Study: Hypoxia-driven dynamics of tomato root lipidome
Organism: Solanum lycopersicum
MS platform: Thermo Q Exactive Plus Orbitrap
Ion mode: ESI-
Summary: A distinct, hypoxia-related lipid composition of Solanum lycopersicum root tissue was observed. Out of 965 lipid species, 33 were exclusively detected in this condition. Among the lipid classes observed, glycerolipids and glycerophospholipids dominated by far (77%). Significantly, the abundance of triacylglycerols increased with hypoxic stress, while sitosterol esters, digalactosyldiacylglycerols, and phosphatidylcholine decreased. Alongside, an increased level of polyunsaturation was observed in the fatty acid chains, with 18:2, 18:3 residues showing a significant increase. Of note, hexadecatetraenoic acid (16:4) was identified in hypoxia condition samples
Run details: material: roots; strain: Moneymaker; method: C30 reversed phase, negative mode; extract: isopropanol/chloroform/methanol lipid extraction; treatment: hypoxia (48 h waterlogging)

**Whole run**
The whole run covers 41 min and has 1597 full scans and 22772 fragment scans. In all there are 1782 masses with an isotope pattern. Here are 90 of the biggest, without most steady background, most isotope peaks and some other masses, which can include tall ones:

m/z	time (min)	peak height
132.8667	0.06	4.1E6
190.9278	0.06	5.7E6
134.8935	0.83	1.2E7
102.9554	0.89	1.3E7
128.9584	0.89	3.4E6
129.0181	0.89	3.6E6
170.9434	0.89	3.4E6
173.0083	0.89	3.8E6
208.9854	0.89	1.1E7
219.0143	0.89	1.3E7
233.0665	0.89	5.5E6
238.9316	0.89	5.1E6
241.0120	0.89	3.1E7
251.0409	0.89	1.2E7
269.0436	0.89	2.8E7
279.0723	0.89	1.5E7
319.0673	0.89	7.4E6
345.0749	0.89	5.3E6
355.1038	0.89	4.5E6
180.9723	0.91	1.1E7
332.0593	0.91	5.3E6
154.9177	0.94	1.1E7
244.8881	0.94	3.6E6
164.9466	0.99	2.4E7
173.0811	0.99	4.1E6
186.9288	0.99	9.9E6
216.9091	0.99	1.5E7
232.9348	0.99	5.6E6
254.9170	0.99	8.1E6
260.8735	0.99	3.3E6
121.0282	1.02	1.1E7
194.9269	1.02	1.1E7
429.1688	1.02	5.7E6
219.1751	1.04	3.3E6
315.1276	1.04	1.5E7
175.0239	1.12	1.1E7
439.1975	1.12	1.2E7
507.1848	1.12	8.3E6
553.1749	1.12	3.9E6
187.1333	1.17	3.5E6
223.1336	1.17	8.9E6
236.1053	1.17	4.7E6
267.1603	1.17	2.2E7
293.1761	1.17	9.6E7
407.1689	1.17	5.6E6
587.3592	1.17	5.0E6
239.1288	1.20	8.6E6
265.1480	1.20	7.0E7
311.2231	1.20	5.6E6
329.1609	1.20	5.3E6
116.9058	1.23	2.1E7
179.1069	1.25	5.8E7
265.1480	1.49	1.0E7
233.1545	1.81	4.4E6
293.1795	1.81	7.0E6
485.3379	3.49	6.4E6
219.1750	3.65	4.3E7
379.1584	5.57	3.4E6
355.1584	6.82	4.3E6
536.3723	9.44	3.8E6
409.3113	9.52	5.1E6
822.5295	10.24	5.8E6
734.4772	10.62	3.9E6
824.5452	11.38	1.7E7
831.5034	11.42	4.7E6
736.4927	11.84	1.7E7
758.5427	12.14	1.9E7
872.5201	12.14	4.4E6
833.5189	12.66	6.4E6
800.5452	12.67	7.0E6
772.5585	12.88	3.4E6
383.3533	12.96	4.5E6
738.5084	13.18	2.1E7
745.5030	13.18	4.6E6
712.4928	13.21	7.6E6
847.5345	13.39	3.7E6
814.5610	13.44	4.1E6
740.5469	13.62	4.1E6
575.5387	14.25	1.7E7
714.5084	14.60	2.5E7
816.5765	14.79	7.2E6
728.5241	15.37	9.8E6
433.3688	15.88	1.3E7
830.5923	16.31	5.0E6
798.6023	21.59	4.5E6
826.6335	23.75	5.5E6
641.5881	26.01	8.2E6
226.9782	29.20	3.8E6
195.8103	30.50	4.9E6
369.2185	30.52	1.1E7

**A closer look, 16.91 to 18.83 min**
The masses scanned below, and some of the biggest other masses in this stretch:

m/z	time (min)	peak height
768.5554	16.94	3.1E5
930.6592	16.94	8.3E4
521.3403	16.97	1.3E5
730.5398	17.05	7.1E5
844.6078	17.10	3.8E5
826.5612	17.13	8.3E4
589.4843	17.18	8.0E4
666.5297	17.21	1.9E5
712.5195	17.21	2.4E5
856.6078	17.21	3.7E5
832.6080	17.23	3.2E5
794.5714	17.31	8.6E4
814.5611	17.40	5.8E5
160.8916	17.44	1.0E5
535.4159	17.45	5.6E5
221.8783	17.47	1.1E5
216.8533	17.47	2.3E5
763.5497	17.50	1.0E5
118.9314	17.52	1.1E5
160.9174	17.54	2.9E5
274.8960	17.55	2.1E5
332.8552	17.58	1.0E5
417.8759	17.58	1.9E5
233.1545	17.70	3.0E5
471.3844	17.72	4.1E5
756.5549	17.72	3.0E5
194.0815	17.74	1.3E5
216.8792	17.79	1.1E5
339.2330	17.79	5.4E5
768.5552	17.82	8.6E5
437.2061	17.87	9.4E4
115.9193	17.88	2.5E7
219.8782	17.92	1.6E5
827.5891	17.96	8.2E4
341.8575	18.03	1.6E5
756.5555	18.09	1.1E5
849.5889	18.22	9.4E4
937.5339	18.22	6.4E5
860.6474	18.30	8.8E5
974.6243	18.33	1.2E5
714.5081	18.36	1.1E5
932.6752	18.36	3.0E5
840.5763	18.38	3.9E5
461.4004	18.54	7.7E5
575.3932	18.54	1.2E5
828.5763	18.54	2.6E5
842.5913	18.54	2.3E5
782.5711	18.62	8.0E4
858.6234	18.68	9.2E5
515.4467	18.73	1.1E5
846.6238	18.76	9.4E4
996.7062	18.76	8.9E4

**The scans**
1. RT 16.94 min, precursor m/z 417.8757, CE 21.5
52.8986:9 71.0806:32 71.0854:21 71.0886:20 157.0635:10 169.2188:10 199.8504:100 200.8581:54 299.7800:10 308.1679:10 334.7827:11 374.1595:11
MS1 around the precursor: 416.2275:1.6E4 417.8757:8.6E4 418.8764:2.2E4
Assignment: Likely inorganic or metal-containing ion.

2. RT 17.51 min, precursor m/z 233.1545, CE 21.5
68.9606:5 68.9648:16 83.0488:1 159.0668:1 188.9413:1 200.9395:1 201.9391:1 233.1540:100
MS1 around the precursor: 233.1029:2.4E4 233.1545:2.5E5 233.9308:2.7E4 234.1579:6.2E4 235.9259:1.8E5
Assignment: Likely inorganic or metal-containing ion. A better scan would help confirm this.

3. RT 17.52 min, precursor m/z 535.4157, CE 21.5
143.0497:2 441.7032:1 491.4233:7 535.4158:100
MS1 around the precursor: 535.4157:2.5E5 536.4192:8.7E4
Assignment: Tentative composition C36H55O3-. A better scan would help confirm this.

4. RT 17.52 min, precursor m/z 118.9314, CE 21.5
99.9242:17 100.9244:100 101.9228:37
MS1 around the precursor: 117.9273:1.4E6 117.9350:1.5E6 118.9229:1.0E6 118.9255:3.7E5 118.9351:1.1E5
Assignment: Likely inorganic or metal-containing ion. The spectrum may be mixed.

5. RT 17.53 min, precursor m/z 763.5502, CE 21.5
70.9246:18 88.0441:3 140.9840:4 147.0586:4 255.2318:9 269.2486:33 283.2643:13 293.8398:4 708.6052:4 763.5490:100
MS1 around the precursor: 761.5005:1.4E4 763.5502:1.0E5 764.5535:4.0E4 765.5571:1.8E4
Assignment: Tentative composition C41H80O10P-. Likely class: Glycerophospholipids.
Annotated peaks:
- m/z 269.2486 C17H33O2-
- m/z 283.2643 C18H35O2-
- m/z 763.5490 C41H80O10P- precursor

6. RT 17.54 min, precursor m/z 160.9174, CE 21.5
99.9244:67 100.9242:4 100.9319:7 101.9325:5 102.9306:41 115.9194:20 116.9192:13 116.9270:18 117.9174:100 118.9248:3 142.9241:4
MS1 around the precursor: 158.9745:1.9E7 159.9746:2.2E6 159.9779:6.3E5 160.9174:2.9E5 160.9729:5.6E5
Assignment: Likely inorganic or metal-containing ion. The spectrum may be mixed.

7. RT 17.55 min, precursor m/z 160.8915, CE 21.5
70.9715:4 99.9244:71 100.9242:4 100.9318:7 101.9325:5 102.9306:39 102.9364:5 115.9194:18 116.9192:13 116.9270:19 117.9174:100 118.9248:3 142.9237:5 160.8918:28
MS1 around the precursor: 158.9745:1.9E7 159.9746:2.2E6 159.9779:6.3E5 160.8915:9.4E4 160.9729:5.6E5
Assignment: Likely inorganic or metal-containing ion. The spectrum may be mixed.

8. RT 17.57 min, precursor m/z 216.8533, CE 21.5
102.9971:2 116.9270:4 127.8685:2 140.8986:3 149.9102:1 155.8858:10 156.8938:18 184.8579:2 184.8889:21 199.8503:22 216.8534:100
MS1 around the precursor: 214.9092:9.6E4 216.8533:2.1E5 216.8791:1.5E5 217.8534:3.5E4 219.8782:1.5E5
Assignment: Likely inorganic or metal-containing ion.

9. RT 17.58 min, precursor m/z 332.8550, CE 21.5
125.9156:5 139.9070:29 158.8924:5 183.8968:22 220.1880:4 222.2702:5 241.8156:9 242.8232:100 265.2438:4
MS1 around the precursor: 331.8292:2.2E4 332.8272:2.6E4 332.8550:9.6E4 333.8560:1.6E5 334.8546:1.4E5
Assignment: Likely inorganic or metal-containing ion.

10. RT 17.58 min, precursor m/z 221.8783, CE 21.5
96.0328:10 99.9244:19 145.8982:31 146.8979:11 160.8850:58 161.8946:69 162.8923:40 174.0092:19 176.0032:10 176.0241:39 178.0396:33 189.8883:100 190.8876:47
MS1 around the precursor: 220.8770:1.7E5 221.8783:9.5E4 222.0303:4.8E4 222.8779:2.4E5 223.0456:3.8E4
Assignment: Likely inorganic or metal-containing ion.

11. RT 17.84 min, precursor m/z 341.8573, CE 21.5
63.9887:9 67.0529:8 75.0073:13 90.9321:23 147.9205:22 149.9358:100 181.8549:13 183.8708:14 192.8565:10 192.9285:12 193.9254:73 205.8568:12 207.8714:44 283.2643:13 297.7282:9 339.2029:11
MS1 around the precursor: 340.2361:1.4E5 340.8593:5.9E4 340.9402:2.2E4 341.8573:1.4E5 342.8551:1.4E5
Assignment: Likely inorganic or metal-containing ion.

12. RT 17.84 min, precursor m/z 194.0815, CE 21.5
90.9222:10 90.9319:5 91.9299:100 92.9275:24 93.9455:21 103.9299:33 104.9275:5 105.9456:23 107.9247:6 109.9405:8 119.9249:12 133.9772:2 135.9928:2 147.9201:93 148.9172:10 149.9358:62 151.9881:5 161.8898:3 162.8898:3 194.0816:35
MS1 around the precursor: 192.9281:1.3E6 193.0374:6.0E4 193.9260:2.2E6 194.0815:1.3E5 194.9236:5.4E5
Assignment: Likely inorganic or metal-containing ion. The spectrum may be mixed.

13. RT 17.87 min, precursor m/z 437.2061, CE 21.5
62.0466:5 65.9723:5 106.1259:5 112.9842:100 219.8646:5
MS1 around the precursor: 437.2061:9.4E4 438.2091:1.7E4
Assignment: Tentative composition C23H30N2NaO5-. This ion alone may not settle the call.

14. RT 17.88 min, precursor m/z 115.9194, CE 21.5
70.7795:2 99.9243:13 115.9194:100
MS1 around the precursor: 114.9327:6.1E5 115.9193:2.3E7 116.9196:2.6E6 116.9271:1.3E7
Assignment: Likely inorganic or metal-containing ion. A better scan would help confirm this.

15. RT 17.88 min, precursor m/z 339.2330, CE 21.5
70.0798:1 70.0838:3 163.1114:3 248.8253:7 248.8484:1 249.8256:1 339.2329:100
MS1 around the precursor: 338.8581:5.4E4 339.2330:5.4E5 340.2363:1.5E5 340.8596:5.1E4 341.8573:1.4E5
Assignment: Composition C23H31O2-; not identified further.

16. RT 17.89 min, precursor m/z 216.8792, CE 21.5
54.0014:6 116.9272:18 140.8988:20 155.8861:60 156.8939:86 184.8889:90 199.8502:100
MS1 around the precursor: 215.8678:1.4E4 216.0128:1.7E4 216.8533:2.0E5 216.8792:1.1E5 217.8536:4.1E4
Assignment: Likely inorganic or metal-containing ion. The spectrum may be mixed.

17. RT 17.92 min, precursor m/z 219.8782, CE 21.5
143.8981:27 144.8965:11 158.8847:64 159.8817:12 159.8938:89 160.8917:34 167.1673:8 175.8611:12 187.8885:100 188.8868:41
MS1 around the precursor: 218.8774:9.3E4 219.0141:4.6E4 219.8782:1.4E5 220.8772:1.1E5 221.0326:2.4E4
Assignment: Likely inorganic or metal-containing ion.

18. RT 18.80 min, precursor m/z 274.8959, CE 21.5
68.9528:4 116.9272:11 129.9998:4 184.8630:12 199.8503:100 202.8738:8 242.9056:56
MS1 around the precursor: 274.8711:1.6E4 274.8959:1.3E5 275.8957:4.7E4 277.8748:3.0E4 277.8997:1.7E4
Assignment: Likely inorganic or metal-containing ion.

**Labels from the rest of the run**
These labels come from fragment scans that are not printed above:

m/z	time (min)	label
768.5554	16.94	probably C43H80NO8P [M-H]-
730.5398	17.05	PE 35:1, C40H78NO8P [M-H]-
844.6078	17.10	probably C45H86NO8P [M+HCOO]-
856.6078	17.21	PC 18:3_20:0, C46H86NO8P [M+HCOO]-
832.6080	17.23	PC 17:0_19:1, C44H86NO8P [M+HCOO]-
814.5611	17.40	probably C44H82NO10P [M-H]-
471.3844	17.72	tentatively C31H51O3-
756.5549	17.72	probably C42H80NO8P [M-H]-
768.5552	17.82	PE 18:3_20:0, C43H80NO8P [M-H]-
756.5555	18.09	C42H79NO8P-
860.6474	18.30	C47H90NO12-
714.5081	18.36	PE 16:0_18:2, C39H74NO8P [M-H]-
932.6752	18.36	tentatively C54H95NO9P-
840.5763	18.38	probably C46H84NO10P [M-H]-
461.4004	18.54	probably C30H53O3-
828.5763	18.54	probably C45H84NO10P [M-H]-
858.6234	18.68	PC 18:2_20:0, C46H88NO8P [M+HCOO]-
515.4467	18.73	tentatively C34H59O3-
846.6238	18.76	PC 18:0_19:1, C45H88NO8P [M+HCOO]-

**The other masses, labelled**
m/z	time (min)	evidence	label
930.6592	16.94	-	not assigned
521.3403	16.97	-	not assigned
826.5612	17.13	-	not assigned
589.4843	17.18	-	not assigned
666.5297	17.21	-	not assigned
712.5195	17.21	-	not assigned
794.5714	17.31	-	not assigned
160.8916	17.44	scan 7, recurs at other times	probably an inorganic or metal-containing ion (perhaps background, or a peak's tail)
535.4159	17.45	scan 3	tentatively C36H55O3-
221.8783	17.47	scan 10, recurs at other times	probably an inorganic or metal-containing ion (perhaps background, or a peak's tail)
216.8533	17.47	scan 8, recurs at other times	probably an inorganic or metal-containing ion (perhaps background, or a peak's tail)
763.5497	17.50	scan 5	tentatively C41H80O10P-
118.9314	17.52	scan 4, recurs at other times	probably an inorganic or metal-containing ion (perhaps background, or a peak's tail)
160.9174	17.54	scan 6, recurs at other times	probably an inorganic or metal-containing ion (perhaps background, or a peak's tail)
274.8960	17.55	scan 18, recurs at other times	probably an inorganic or metal-containing ion (perhaps background, or a peak's tail)
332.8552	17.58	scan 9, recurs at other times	probably an inorganic or metal-containing ion (perhaps background, or a peak's tail)
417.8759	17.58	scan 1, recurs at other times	probably an inorganic or metal-containing ion (perhaps background, or a peak's tail)
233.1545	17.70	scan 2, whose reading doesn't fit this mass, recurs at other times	not assigned (perhaps background, or a peak's tail)
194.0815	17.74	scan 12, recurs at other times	probably an inorganic or metal-containing ion (perhaps background, or a peak's tail)
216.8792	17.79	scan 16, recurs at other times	probably an inorganic or metal-containing ion (perhaps background, or a peak's tail)
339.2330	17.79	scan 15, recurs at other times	probably C23H31O2- (perhaps background, or a peak's tail)
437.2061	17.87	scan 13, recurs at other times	tentatively C23H30N2NaO5- (perhaps background, or a peak's tail)
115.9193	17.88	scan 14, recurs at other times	probably an inorganic or metal-containing ion (perhaps background, or a peak's tail)
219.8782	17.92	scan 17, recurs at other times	probably an inorganic or metal-containing ion (perhaps background, or a peak's tail)
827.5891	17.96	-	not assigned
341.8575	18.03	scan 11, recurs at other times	probably an inorganic or metal-containing ion (perhaps background, or a peak's tail)
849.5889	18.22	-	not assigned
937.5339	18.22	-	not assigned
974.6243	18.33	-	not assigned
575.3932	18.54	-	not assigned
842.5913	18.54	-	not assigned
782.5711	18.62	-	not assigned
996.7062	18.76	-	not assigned